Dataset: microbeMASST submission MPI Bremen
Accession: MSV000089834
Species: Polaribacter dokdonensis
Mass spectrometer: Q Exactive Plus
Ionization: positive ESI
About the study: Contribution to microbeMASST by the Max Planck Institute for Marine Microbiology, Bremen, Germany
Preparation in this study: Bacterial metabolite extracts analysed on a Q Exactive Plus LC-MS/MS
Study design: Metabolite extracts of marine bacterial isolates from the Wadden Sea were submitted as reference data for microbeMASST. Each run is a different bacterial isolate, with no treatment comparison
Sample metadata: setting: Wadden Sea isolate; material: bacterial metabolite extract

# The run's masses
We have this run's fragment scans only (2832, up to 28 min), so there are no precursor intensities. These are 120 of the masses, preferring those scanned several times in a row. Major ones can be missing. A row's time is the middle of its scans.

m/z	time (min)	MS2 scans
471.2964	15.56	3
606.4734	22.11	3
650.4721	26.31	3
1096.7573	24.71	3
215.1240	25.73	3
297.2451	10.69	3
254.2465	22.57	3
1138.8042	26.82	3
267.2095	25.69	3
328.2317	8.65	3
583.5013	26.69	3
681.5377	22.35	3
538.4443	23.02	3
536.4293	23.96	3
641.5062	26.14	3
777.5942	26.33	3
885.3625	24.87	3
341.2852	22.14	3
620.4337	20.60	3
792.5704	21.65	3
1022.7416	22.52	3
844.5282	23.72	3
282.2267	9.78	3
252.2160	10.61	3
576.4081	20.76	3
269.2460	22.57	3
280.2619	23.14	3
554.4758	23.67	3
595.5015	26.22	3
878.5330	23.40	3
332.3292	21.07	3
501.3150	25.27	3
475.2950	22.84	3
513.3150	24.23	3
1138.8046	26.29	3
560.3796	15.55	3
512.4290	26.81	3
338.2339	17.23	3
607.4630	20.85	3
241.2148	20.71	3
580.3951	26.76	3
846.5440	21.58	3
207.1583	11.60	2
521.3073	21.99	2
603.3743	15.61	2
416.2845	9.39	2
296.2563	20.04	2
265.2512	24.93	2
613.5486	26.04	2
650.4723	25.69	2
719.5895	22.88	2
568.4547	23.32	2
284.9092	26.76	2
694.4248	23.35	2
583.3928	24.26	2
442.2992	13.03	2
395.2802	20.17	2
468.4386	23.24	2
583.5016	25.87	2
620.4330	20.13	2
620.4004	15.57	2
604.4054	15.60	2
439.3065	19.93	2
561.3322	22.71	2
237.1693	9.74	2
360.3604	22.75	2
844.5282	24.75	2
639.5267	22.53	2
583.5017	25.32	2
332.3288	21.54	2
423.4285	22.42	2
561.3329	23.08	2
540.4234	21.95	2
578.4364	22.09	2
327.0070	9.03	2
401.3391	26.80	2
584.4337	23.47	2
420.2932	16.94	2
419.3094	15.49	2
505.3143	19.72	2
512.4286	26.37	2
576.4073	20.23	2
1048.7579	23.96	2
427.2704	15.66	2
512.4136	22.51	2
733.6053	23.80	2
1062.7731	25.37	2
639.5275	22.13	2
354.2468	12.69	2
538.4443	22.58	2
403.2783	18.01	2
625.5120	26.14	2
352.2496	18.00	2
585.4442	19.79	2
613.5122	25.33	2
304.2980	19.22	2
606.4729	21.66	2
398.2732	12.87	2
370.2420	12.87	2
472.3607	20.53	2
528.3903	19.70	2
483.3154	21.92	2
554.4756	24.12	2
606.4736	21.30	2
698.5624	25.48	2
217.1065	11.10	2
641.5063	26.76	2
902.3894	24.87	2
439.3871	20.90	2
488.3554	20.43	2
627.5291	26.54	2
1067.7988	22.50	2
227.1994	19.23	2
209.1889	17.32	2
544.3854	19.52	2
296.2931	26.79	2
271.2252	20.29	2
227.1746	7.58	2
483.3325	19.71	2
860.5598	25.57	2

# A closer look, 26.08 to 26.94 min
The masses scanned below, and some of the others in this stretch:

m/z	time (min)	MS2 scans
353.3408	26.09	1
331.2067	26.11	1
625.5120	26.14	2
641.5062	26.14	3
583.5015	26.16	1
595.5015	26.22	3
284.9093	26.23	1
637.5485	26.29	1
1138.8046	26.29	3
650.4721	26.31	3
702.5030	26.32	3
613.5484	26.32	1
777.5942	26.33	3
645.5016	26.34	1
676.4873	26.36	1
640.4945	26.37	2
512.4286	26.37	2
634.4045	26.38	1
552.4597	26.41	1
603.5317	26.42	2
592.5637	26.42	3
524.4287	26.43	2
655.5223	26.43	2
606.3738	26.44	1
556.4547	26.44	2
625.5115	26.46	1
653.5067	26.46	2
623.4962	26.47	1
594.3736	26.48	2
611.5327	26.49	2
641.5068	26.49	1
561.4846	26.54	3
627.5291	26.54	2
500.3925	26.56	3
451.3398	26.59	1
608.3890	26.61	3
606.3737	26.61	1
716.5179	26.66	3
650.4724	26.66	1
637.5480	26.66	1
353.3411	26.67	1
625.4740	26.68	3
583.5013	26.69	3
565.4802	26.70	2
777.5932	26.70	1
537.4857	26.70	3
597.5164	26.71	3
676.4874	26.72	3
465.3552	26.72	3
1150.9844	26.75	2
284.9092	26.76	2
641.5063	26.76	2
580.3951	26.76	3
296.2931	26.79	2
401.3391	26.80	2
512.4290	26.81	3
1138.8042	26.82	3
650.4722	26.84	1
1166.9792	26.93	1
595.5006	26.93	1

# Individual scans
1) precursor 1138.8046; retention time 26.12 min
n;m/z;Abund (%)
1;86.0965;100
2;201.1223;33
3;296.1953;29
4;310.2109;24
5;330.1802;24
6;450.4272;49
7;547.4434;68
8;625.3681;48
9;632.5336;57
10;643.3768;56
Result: Fragments with one fitting formula: 86.0965 C5H12N+. Commonly read as 86.0965 (leucine or isoleucine immonium), though other structures fit.

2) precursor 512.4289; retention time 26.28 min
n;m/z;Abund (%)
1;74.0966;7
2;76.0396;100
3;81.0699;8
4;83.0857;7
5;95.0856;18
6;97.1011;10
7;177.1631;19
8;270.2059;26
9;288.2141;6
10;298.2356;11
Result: [M+H]+ of C30H57NO5; a weak lead is 2-(7-pentadecanoyloxytridecanoylamino)acetic acid, CCCCCCCCCCCCCCC(=O)OC(CCCCCC)CCCCCC(=O)NCC(=O)O or something close to it. Confidence 0.52. Likely class: Carboxylic acids and derivatives.
Fragment ions: 74.0966 = C4H12N+; 76.0396 = C2H6NO2+; 81.0699 = C6H9+; 83.0857 = C6H11+; 95.0856 = C7H11+; 97.1011 = C7H13+; 177.1631 = C13H21+; 270.2059 = C15H28NO3+
Ranked candidates for C30H57NO5 [M+H]+: 2-(7-pentadecanoyloxytridecanoylamino)acetic acid, CCCCCCCCCCCCCCC(=O)OC(CCCCCC)CCCCCC(=O)NCC(=O)O: 0.41; 2-(8-tridecanoyloxypentadecanoylamino)acetic acid, CCCCCCCCCCCCC(=O)OC(CCCCCCC)CCCCCCC(=O)NCC(=O)O: 0.04; none of these: 0.55

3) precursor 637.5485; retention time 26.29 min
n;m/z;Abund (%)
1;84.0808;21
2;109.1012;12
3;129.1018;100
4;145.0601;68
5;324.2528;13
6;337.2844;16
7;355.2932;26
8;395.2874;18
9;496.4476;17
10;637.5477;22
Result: C38H73N2O5+; most likely C38H72N2O5 as [M+H]+. No structure assigned. Confidence 0.78.
Fragment ions: 84.0808 = C5H10N+; 109.1012 = C8H13+; 129.1018 = C6H13N2O+; 145.0601 = C5H9N2O3+; 324.2528 = C19H34NO3+; 337.2844 = C20H37N2O2+; 637.5477 = C38H73N2O5+ (precursor)

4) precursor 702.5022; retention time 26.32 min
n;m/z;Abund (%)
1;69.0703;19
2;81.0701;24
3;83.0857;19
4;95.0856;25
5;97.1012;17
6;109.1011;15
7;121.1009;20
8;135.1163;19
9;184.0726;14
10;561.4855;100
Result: Composition C38H73NO8P+; not identified further. Confidence 1.00. Likely class: Glycerophospholipids.
Fragment ions: 69.0703 = C5H9+; 81.0701 = C6H9+; 83.0857 = C6H11+; 95.0856 = C7H11+; 97.1012 = C7H13+; 109.1011 = C8H13+; 121.1009 = C9H13+; 135.1163 = C10H15+; 184.0726 = C5H15NO4P+; 561.4855 = C36H65O4+

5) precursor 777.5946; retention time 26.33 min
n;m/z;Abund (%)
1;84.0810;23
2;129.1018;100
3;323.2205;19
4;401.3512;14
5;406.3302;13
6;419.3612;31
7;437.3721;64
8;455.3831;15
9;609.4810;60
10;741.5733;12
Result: Fragments with one fitting formula: 129.1018 C6H13N2O+, 84.0810 C5H10N+. Commonly read as 84.0810 (lysine or pipecolate immonium), though other structures fit.

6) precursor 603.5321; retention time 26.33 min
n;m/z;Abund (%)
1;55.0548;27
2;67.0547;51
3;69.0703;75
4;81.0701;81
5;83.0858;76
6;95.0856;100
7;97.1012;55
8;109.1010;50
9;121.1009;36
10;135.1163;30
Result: C39H71O4+; most likely C39H72O5 as [M+H-H2O]+. No structure assigned. Confidence 0.95. Likely class: Glycerolipids.
Fragment ions: 55.0548 = C4H7+; 67.0547 = C5H7+; 69.0703 = C5H9+; 81.0701 = C6H9+; 83.0858 = C6H11+; 95.0856 = C7H11+; 97.1012 = C7H13+; 109.1010 = C8H13+; 121.1009 = C9H13+; 135.1163 = C10H15+

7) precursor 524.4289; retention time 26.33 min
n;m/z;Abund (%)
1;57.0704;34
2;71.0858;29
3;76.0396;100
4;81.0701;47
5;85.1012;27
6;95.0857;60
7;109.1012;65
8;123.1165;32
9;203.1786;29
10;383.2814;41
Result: C31H58NO5+; most likely C31H57NO5 as [M+H]+. No structure assigned. Confidence 0.93. Likely class: Carboxylic acids and derivatives.
Fragment ions: 57.0704 = C4H9+; 71.0858 = C5H11+; 76.0396 = C2H6NO2+; 81.0701 = C6H9+; 85.1012 = C6H13+; 95.0857 = C7H11+; 109.1012 = C8H13+; 123.1165 = C9H15+; 203.1786 = C15H23+
Ranked candidates for C31H57NO5 [M+H]+: CCCCC=CCCCCCCCC(=O)OC(CCCCCCC)CCCCCCC(=O)NCC(=O)O: 0.22; CCCCCC=CCCCCCCCC(=O)OC(CCCCCC)CCCCCCC(=O)NCC(=O)O: 0.09; 2-[8-[(Z)-tridec-9-enoyl]oxyhexadecanoylamino]acetic acid, CCCC=CCCCCCCCC(=O)OC(CCCCCCCC)CCCCCCC(=O)NCC(=O)O: 0.04; none of these: 0.65

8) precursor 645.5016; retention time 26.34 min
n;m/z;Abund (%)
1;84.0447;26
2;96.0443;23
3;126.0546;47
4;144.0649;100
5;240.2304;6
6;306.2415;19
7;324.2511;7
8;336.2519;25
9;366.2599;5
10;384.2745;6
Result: C35H69N2O8+; most likely C35H68N2O8 as [M+H]+. No structure assigned. Confidence 0.81.
Fragment ions: 84.0447 = C4H6NO+; 96.0443 = C5H6NO+; 126.0546 = C6H8NO2+; 144.0649 = C6H10NO3+; 306.2415 = C19H32NO2+; 336.2519 = C20H34NO3+; 384.2745 = C21H38NO5+

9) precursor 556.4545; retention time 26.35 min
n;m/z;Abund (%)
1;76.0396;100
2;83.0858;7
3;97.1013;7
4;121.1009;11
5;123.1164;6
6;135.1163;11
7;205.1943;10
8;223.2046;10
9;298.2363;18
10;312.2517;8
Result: C32H62NO6+; most likely C32H61NO6 as [M+H]+. No structure assigned. Confidence 0.95. Likely class: Carboxylic acids and derivatives.
Fragment ions: 76.0396 = C2H6NO2+; 83.0858 = C6H11+; 97.1013 = C7H13+; 121.1009 = C9H13+; 123.1164 = C9H15+; 135.1163 = C10H15+; 205.1943 = C15H25+; 223.2046 = C15H27O+; 298.2363 = C17H32NO3+
Ranked candidates for C32H61NO6 [M+H]+: CC(C)CCCCCCCCCC(O)CC(=O)OC(CCCCCCCCCC(C)C)CC(=O)NCC(=O)O (in silico): 0.14; none of these: 0.86

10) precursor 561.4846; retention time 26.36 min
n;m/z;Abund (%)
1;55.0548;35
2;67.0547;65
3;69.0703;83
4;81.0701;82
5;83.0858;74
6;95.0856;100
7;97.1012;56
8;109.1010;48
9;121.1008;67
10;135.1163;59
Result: Composition C36H65O4+; not identified further. Confidence 1.00.
Fragment ions: 55.0548 = C4H7+; 67.0547 = C5H7+; 69.0703 = C5H9+; 81.0701 = C6H9+; 83.0858 = C6H11+; 95.0856 = C7H11+; 97.1012 = C7H13+; 109.1010 = C8H13+; 121.1008 = C9H13+; 135.1163 = C10H15+

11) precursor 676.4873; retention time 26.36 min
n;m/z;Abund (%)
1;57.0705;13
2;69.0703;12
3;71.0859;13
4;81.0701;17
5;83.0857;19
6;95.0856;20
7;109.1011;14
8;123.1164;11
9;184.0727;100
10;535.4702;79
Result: Composition C36H71NO8P+; not identified further. Confidence 1.00. Likely class: Glycerophospholipids.
Fragment ions: 57.0705 = C4H9+; 69.0703 = C5H9+; 71.0859 = C5H11+; 81.0701 = C6H9+; 83.0857 = C6H11+; 95.0856 = C7H11+; 109.1011 = C8H13+; 123.1164 = C9H15+; 184.0727 = C5H15NO4P+; 535.4702 = C34H63O4+

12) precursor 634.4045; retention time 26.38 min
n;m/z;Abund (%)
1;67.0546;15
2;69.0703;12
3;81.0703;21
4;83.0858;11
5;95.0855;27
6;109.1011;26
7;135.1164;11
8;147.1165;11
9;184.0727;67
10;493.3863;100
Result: Composition C32H61NO9P+; not identified further. Confidence 0.96. Likely class: Glycerophospholipids.
Fragment ions: 67.0546 = C5H7+; 69.0703 = C5H9+; 81.0703 = C6H9+; 83.0858 = C6H11+; 95.0855 = C7H11+; 109.1011 = C8H13+; 135.1164 = C10H15+; 147.1165 = C11H15+; 184.0727 = C5H15NO4P+; 493.3863 = C30H53O5+

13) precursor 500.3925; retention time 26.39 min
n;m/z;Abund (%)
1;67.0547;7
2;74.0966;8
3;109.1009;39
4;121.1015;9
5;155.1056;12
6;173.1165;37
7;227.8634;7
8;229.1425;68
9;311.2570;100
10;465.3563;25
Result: C28H54NO6+; most likely C28H50O6 as [M+NH4]+. No structure assigned. Confidence 0.93. Likely class: Glycerolipids.
Fragment ions: 67.0547 = C5H7+; 109.1009 = C8H13+; 121.1015 = C9H13+; 155.1056 = C9H15O2+; 173.1165 = C9H17O3+; 229.1425 = C12H21O4+; 311.2570 = C19H35O3+; 465.3563 = C28H49O5+ loss of H2O + NH3

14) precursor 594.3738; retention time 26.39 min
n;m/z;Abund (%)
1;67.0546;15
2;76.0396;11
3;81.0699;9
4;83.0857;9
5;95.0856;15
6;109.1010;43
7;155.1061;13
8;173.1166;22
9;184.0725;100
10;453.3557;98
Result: Composition C29H57NO9P+; not identified further. Confidence 0.99. Likely class: Glycerophospholipids.
Fragment ions: 67.0546 = C5H7+; 76.0396 = C2H6NO2+; 81.0699 = C6H9+; 83.0857 = C6H11+; 95.0856 = C7H11+; 109.1010 = C8H13+; 155.1061 = C9H15O2+; 173.1166 = C9H17O3+; 184.0725 = C5H15NO4P+; 453.3557 = C27H49O5+

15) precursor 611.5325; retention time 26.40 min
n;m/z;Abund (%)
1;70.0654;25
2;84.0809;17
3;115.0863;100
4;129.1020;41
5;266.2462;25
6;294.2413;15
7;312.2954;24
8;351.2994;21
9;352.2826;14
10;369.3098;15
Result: [M+H]+ of C36H70N2O5; a weak lead is 5-amino-2-(9-undecanoyloxyicosanoylamino)pentanoic acid, CCCCCCCCCCCC(CCCCCCCC(=O)NC(CCCN)C(=O)O)OC(=O)CCCCCCCCCC or something close to it. Confidence 0.52. Likely class: Carboxylic acids and derivatives.
Fragment ions: 70.0654 = C4H8N+; 84.0809 = C5H10N+; 115.0863 = C5H11N2O+; 129.1020 = C6H13N2O+; 294.2413 = C18H32NO2+; 351.2994 = C21H39N2O2+; 369.3098 = C21H41N2O3+

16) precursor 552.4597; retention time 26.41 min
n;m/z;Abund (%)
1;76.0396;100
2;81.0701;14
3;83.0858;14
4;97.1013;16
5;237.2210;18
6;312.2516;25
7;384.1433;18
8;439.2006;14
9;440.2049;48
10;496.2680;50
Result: C33H62NO5+; most likely C33H61NO5 as [M+H]+. No structure assigned. Confidence 0.96. Likely class: Carboxylic acids and derivatives.
Fragment ions: 76.0396 = C2H6NO2+; 81.0701 = C6H9+; 83.0858 = C6H11+; 97.1013 = C7H13+; 237.2210 = C16H29O+
Ranked candidates for C33H61NO5 [M+H]+: CC(C)CCCCCCCC=CCCC(=O)OC(CCCCCCCCCCC(C)C)CC(=O)NCC(=O)O: 0.18; 2-[8-[(Z)-pentadec-9-enoyl]oxyhexadecanoylamino]acetic acid, CCCCCC=CCCCCCCCC(=O)OC(CCCCCCCC)CCCCCCC(=O)NCC(=O)O: 0.06; 2-[8-[(Z)-hexadec-9-enoyl]oxypentadecanoylamino]acetic acid, CCCCCCC=CCCCCCCCC(=O)OC(CCCCCCC)CCCCCCC(=O)NCC(=O)O: 0.03; none of these: 0.73

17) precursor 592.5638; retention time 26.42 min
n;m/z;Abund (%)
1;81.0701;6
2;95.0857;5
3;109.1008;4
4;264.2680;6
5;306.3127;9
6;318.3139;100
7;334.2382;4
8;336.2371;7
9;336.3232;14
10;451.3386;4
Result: C38H74NO3+; most likely C38H73NO3 as [M+H]+. No structure assigned. Confidence 0.96.
Fragment ions: 81.0701 = C6H9+; 95.0857 = C7H11+; 264.2680 = C18H34N+; 318.3139 = C22H40N+

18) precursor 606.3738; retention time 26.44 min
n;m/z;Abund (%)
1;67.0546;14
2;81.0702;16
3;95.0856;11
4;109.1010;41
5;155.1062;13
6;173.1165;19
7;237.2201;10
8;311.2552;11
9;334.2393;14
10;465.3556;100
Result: Composition C30H57NO9P+; not identified further. Confidence 0.97. Likely class: Glycerophospholipids.
Fragment ions: 67.0546 = C5H7+; 81.0702 = C6H9+; 95.0856 = C7H11+; 109.1010 = C8H13+; 155.1062 = C9H15O2+; 173.1165 = C9H17O3+; 237.2201 = C16H29O+; 465.3556 = C28H49O5+

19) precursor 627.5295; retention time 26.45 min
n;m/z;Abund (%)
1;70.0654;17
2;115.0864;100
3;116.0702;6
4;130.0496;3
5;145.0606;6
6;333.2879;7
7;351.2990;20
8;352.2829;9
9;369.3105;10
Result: C36H71N2O6+; most likely C36H70N2O6 as [M+H]+. No structure assigned. Confidence 0.91. Likely class: Carboxylic acids and derivatives.
Fragment ions: 70.0654 = C4H8N+; 115.0864 = C5H11N2O+; 116.0702 = C5H10NO2+; 145.0606 = C5H9N2O3+; 351.2990 = C21H39N2O2+; 352.2829 = C21H38NO3+; 369.3105 = C21H41N2O3+

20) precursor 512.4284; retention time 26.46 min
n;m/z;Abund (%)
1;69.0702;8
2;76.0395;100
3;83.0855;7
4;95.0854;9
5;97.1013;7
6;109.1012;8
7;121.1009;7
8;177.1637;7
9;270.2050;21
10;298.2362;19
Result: Composition C30H58NO5+; not identified further. Confidence 1.00. Likely class: Carboxylic acids and derivatives.
Fragment ions: 69.0702 = C5H9+; 76.0395 = C2H6NO2+; 83.0855 = C6H11+; 95.0854 = C7H11+; 97.1013 = C7H13+; 109.1012 = C8H13+; 121.1009 = C9H13+; 177.1637 = C13H21+; 270.2050 = C15H28NO3+; 298.2362 = C17H32NO3+

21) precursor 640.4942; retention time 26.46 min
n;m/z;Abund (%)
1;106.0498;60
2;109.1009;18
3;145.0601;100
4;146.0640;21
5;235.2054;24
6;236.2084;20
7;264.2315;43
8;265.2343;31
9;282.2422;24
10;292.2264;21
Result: [M+H]+ of C36H66N2O7; a weak lead is CCCCCCCCCC=CCCCCCCCCCC(=O)OC(CCC)CCCCCC(=O)NCC(=O)NC(CO)C(=O)O or something close to it. Confidence 0.52. Likely class: Carboxylic acids and derivatives. The selected precursor is its M+1 isotope peak.

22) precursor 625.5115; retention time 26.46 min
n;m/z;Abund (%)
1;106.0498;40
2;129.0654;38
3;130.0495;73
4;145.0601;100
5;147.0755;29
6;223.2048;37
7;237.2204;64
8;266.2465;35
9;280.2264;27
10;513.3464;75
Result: C36H69N2O6+; most likely C36H68N2O6 as [M+H]+. No structure assigned. Confidence 0.94. Likely class: Carboxylic acids and derivatives.
Fragment ions: 106.0498 = C3H8NO3+; 129.0654 = C5H9N2O2+; 130.0495 = C5H8NO3+; 145.0601 = C5H9N2O3+; 147.0755 = C5H11N2O3+; 223.2048 = C15H27O+; 237.2204 = C16H29O+; 280.2264 = C17H30NO2+

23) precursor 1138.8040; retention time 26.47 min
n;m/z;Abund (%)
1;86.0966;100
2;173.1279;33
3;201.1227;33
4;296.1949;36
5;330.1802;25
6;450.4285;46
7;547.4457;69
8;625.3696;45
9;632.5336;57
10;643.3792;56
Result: Fragments with one fitting formula: 86.0966 C5H12N+. Commonly read as 86.0966 (leucine or isoleucine immonium), though other structures fit.

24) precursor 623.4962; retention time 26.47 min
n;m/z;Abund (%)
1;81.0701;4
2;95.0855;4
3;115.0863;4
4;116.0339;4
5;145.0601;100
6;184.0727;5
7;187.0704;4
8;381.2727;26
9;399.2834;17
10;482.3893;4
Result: C36H67N2O6+; most likely C36H66N2O6 as [M+H]+. No structure assigned. This scan alone may not settle the call. Confidence 0.89.
Fragment ions: 95.0855 = C7H11+; 145.0601 = C5H9N2O3+; 399.2834 = C21H39N2O5+

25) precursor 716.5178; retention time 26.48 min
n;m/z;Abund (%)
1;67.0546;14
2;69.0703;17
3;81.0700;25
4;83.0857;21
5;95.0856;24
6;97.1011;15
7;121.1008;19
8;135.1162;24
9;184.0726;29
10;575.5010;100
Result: Composition C39H75NO8P+; not identified further. Confidence 1.00. Likely class: Glycerophospholipids.
Fragment ions: 67.0546 = C5H7+; 69.0703 = C5H9+; 81.0700 = C6H9+; 83.0857 = C6H11+; 95.0856 = C7H11+; 97.1011 = C7H13+; 121.1008 = C9H13+; 135.1162 = C10H15+; 184.0726 = C5H15NO4P+; 575.5010 = C37H67O4+

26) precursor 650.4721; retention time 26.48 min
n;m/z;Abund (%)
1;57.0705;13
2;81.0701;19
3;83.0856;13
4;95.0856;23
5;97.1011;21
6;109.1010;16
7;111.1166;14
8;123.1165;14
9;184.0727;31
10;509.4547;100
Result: Composition C34H69NO8P+; not identified further. Confidence 1.00. Likely class: Glycerophospholipids.
Fragment ions: 57.0705 = C4H9+; 81.0701 = C6H9+; 83.0856 = C6H11+; 95.0856 = C7H11+; 97.1011 = C7H13+; 109.1010 = C8H13+; 111.1166 = C8H15+; 123.1165 = C9H15+; 184.0727 = C5H15NO4P+; 509.4547 = C32H61O4+

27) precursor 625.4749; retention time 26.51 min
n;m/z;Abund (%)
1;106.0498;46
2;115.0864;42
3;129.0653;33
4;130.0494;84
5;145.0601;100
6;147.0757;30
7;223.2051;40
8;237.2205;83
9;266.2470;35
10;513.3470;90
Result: [M+H]+ of C35H64N2O7; a weak lead is CCCCC=CCCCCCCCC(=O)OC(CCCCCCCC)CCCCCCC(=O)NCC(=O)NC(CO)C(=O)O or something close to it. Confidence 0.51. Likely class: Carboxylic acids and derivatives.
Fragment ions: 106.0498 = C3H8NO3+; 115.0864 = C5H11N2O+; 129.0653 = C5H9N2O2+; 130.0494 = C5H8NO3+; 145.0601 = C5H9N2O3+; 147.0757 = C5H11N2O3+; 223.2051 = C15H27O+; 237.2205 = C16H29O+; 266.2470 = C17H32NO+
Ranked candidates for C35H64N2O7 [M+H]+: CCCCC=CCCCCCCCC(=O)OC(CCCCCCCC)CCCCCCC(=O)NCC(=O)NC(CO)C(=O)O: 0.15; CCCCCC=CCCCCCCCC(=O)OC(CCCCCCC)CCCCCCC(=O)NCC(=O)NC(CO)C(=O)O: 0.04; CC(C)CCCCCCCC=CCCC(=O)OC(CCCCCCCCCC(C)C)CC(=O)NCC(=O)NC(CO)C(=O)O (in silico): 0.03; none of these: 0.78

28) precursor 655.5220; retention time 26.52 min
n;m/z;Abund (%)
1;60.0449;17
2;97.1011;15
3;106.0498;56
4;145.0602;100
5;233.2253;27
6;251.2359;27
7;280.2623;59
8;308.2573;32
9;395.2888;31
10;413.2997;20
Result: C37H71N2O7+; most likely C37H70N2O7 as [M+H]+. No structure assigned. Confidence 1.00.
Fragment ions: 60.0449 = C2H6NO+; 97.1011 = C7H13+; 106.0498 = C3H8NO3+; 145.0602 = C5H9N2O3+; 233.2253 = C17H29+; 251.2359 = C17H31O+; 280.2623 = C18H34NO+; 308.2573 = C19H34NO2+; 395.2888 = C22H39N2O4+; 413.2997 = C22H41N2O5+

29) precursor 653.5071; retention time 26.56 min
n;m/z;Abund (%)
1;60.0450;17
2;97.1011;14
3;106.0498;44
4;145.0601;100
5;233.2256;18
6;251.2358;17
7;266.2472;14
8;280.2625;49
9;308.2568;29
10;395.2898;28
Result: [M+H]+ of C37H68N2O7; a weak lead is CCCCCC=CCCCCCCCC(=O)OC(CCCCCCCC)CCCCCCCC(=O)NCC(=O)NC(CO)C(=O)O or something close to it. Confidence 0.53. Likely class: Carboxylic acids and derivatives.
Fragment ions: 60.0450 = C2H6NO+; 97.1011 = C7H13+; 106.0498 = C3H8NO3+; 145.0601 = C5H9N2O3+; 233.2256 = C17H29+; 251.2358 = C17H31O+; 266.2472 = C17H32NO+; 280.2625 = C18H34NO+; 395.2898 = C22H39N2O4+

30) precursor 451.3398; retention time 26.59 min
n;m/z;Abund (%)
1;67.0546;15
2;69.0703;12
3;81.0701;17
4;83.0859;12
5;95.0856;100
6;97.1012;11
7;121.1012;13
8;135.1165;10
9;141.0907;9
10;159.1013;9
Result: Composition C27H47O5+; not identified further. May be an in-source fragment. Confidence 0.96.
Fragment ions: 67.0546 = C5H7+; 69.0703 = C5H9+; 81.0701 = C6H9+; 83.0859 = C6H11+; 95.0856 = C7H11+; 97.1012 = C7H13+; 121.1012 = C9H13+; 135.1165 = C10H15+; 141.0907 = C8H13O2+; 159.1013 = C8H15O3+

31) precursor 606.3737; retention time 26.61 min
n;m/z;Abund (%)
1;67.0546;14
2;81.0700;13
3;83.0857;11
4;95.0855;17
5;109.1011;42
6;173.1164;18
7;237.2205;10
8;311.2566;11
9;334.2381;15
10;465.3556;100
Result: Composition C30H57NO9P+; not identified further. Confidence 0.97. Likely class: Glycerophospholipids.
Fragment ions: 67.0546 = C5H7+; 81.0700 = C6H9+; 83.0857 = C6H11+; 95.0855 = C7H11+; 109.1011 = C8H13+; 173.1164 = C9H17O3+; 237.2205 = C16H29O+; 311.2566 = C19H35O3+; 334.2381 = C20H32NO3+; 465.3556 = C28H49O5+

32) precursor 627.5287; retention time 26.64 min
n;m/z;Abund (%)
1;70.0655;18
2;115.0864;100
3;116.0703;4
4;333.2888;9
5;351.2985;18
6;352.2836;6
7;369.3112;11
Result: C36H71N2O6+; most likely C36H70N2O6 as [M+H]+. No structure assigned. Confidence 0.92. Likely class: Carboxylic acids and derivatives.
Fragment ions: 70.0655 = C4H8N+; 115.0864 = C5H11N2O+; 116.0703 = C5H10NO2+; 333.2888 = C21H37N2O+; 352.2836 = C21H38NO3+; 369.3112 = C21H41N2O3+

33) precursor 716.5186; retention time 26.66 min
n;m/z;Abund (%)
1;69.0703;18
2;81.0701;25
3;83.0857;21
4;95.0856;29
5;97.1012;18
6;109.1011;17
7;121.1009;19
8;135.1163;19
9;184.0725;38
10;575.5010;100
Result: Composition C39H75NO8P+; not identified further. Confidence 1.00. Likely class: Glycerophospholipids.
Fragment ions: 69.0703 = C5H9+; 81.0701 = C6H9+; 83.0857 = C6H11+; 95.0856 = C7H11+; 97.1012 = C7H13+; 109.1011 = C8H13+; 121.1009 = C9H13+; 135.1163 = C10H15+; 184.0725 = C5H15NO4P+; 575.5010 = C37H67O4+

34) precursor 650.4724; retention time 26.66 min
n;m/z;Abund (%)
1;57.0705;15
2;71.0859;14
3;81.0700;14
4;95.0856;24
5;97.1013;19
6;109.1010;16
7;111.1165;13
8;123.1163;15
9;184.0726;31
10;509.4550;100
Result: Composition C34H69NO8P+; not identified further. Confidence 1.00. Likely class: Glycerophospholipids.
Fragment ions: 57.0705 = C4H9+; 71.0859 = C5H11+; 81.0700 = C6H9+; 95.0856 = C7H11+; 97.1013 = C7H13+; 109.1010 = C8H13+; 111.1165 = C8H15+; 123.1163 = C9H15+; 184.0726 = C5H15NO4P+; 509.4550 = C32H61O4+

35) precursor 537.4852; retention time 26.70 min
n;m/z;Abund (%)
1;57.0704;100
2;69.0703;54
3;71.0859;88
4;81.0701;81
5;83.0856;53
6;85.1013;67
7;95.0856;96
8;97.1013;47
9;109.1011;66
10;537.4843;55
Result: Best ion formula, uncertain: C34H65O4+.
Fragment ions: 57.0704 = C4H9+; 69.0703 = C5H9+; 71.0859 = C5H11+; 81.0701 = C6H9+; 83.0856 = C6H11+; 85.1013 = C6H13+; 95.0856 = C7H11+; 97.1013 = C7H13+; 109.1011 = C8H13+; 537.4843 = C34H65O4+ (precursor)

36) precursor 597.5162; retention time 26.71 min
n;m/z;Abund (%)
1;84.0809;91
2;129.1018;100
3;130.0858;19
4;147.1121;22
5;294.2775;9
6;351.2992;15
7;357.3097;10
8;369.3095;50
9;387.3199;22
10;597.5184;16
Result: C35H69N2O5+; most likely C35H68N2O5 as [M+H]+. No structure assigned. Confidence 0.99. Likely class: Carboxylic acids and derivatives.
Fragment ions: 84.0809 = C5H10N+; 129.1018 = C6H13N2O+; 130.0858 = C6H12NO2+; 147.1121 = C6H15N2O2+; 351.2992 = C21H39N2O2+; 357.3097 = C20H41N2O3+; 369.3095 = C21H41N2O3+; 387.3199 = C21H43N2O4+; 597.5184 = C35H69N2O5+ (precursor)

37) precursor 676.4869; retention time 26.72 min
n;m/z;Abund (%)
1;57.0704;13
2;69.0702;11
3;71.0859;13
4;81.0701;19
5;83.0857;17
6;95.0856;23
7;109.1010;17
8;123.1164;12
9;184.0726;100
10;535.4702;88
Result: Composition C36H71NO8P+; not identified further. Confidence 1.00. Likely class: Glycerophospholipids.
Fragment ions: 57.0704 = C4H9+; 69.0702 = C5H9+; 71.0859 = C5H11+; 81.0701 = C6H9+; 83.0857 = C6H11+; 95.0856 = C7H11+; 109.1010 = C8H13+; 123.1164 = C9H15+; 184.0726 = C5H15NO4P+; 535.4702 = C34H63O4+

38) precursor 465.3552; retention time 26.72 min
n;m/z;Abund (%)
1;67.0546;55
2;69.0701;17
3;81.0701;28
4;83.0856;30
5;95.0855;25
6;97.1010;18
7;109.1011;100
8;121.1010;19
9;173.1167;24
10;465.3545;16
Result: Best ion formula, uncertain: C28H49O5+. May be an in-source fragment. Confidence 0.66.
Fragment ions: 67.0546 = C5H7+; 69.0701 = C5H9+; 81.0701 = C6H9+; 83.0856 = C6H11+; 95.0855 = C7H11+; 97.1010 = C7H13+; 109.1011 = C8H13+; 121.1010 = C9H13+; 173.1167 = C9H17O3+; 465.3545 = C28H49O5+ (precursor)

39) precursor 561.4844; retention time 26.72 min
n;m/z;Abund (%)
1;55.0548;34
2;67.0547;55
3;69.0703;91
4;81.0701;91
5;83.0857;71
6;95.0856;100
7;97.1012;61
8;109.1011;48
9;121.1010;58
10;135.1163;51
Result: Composition C36H65O4+; not identified further. Confidence 1.00.
Fragment ions: 55.0548 = C4H7+; 67.0547 = C5H7+; 69.0703 = C5H9+; 81.0701 = C6H9+; 83.0857 = C6H11+; 95.0856 = C7H11+; 97.1012 = C7H13+; 109.1011 = C8H13+; 121.1010 = C9H13+; 135.1163 = C10H15+

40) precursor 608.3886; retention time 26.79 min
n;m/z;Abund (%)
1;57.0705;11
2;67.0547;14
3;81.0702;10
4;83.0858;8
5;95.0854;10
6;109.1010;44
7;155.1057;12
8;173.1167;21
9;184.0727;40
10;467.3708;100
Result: Composition C30H59NO9P+; not identified further. Confidence 0.93. Likely class: Glycerophospholipids.
Fragment ions: 57.0705 = C4H9+; 67.0547 = C5H7+; 81.0702 = C6H9+; 83.0858 = C6H11+; 95.0854 = C7H11+; 109.1010 = C8H13+; 155.1057 = C9H15O2+; 173.1167 = C9H17O3+; 184.0727 = C5H15NO4P+; 467.3708 = C28H51O5+

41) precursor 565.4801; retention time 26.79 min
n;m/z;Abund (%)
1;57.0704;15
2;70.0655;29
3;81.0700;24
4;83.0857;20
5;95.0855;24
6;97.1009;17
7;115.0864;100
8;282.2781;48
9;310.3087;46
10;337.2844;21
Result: Fragments with one fitting formula: 115.0864 C5H11N2O+, 97.1009 C7H13+, 95.0855 C7H11+, 83.0857 C6H11+, 81.0700 C6H9+, 70.0655 C4H8N+, 57.0704 C4H9+. Commonly read as 70.0655 (proline immonium), though other structures fit.

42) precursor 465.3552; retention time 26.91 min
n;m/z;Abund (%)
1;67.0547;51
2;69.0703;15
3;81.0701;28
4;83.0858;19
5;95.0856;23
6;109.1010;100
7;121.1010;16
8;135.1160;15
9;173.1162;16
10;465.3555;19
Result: Best ion formula, uncertain: C28H49O5+. May be an in-source fragment. Confidence 0.81.
Fragment ions: 67.0547 = C5H7+; 69.0703 = C5H9+; 81.0701 = C6H9+; 83.0858 = C6H11+; 95.0856 = C7H11+; 109.1010 = C8H13+; 121.1010 = C9H13+; 135.1160 = C10H15+; 173.1162 = C9H17O3+; 465.3555 = C28H49O5+ (precursor)

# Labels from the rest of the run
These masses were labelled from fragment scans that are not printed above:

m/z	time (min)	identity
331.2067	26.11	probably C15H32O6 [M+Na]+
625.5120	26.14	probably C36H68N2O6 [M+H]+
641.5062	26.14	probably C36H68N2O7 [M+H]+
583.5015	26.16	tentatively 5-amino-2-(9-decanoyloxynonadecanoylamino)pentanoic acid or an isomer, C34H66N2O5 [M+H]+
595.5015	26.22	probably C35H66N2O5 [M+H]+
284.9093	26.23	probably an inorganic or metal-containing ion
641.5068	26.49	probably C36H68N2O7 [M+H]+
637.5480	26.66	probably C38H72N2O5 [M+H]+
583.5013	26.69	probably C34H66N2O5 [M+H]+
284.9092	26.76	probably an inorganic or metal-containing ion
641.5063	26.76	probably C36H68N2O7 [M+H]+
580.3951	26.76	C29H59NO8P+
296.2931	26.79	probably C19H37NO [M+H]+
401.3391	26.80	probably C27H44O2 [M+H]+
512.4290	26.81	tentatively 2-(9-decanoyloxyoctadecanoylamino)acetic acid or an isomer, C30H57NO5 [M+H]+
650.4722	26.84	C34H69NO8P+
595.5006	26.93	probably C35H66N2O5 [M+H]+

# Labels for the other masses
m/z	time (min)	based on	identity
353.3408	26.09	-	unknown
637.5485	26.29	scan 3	probably C38H72N2O5 [M+H]+
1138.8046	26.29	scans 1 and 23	unknown
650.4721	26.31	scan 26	C34H69NO8P+
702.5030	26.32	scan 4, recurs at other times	C38H73NO8P+ (perhaps background, or a peak's tail)
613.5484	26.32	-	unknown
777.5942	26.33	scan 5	unknown
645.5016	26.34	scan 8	probably C35H68N2O8 [M+H]+
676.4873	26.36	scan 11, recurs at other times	C36H71NO8P+ (perhaps background, or a peak's tail)
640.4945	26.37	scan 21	perhaps an isotope peak of C36H67N2O7+
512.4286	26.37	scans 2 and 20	tentatively 2-(7-pentadecanoyloxytridecanoylamino)acetic acid or an isomer, C30H57NO5 [M+H]+
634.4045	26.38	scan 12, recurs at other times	C32H61NO9P+ (perhaps background, or a peak's tail)
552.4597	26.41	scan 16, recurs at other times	probably C33H61NO5 [M+H]+ (perhaps background, or a peak's tail)
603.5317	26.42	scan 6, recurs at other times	probably C39H72O5 [M+H-H2O]+ (perhaps background, or a peak's tail)
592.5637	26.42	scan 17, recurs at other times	probably C38H73NO3 [M+H]+ (perhaps background, or a peak's tail)
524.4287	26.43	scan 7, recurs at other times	probably C31H57NO5 [M+H]+ (perhaps background, or a peak's tail)
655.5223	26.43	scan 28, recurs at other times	probably C37H70N2O7 [M+H]+ (perhaps background, or a peak's tail)
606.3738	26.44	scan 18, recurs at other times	C30H57NO9P+ (perhaps background, or a peak's tail)
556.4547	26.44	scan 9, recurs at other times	probably C32H61NO6 [M+H]+ (perhaps background, or a peak's tail)
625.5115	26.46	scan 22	probably C36H68N2O6 [M+H]+
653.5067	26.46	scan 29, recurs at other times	tentatively CCCCCC=CCCCCCCCC(=O)OC(CCCCCCCC)CCCCCCCC(=O)NCC(=O)NC(CO)C(=O)O or an isomer, C37H68N2O7 [M+H]+ (perhaps background, or a peak's tail)
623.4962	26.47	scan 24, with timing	probably [M+H-H2O]+ of the molecule that gives 641.5068 (C36H68N2O7)
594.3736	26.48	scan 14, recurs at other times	C29H57NO9P+ (perhaps background, or a peak's tail)
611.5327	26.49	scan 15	tentatively 5-amino-2-(9-undecanoyloxyicosanoylamino)pentanoic acid or an isomer, C36H70N2O5 [M+H]+
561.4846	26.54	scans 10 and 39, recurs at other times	C36H65O4+ (perhaps background, or a peak's tail)
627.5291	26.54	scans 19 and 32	probably C36H70N2O6 [M+H]+
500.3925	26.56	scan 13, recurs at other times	probably C28H50O6 [M+NH4]+ (perhaps background, or a peak's tail)
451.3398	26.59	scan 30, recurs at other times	C27H47O5+ (perhaps background, or a peak's tail)
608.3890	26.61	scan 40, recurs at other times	C30H59NO9P+ (perhaps background, or a peak's tail)
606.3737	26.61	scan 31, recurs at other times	C30H57NO9P+ (perhaps background, or a peak's tail)
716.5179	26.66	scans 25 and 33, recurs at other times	C39H75NO8P+ (perhaps background, or a peak's tail)
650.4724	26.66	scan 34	C34H69NO8P+
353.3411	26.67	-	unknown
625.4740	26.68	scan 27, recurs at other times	tentatively CCCCC=CCCCCCCCC(=O)OC(CCCCCCCC)CCCCCCC(=O)NCC(=O)NC(CO)C(=O)O or an isomer, C35H64N2O7 [M+H]+ (perhaps background, or a peak's tail)
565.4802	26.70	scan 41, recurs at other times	unknown (perhaps background, or a peak's tail)
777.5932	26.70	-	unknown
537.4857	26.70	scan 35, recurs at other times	tentatively C34H65O4+ (perhaps background, or a peak's tail)
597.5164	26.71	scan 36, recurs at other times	probably C35H68N2O5 [M+H]+ (perhaps background, or a peak's tail)
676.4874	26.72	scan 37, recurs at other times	C36H71NO8P+ (perhaps background, or a peak's tail)
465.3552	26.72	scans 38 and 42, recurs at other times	tentatively C28H49O5+ (perhaps background, or a peak's tail)
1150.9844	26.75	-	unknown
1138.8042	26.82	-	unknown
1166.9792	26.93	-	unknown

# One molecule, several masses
- At 26.49 min, 2 masses probably come from one molecule, C36H68N2O7: 641.5068 [M+H]+ and 623.4962 [M+H-H2O]+.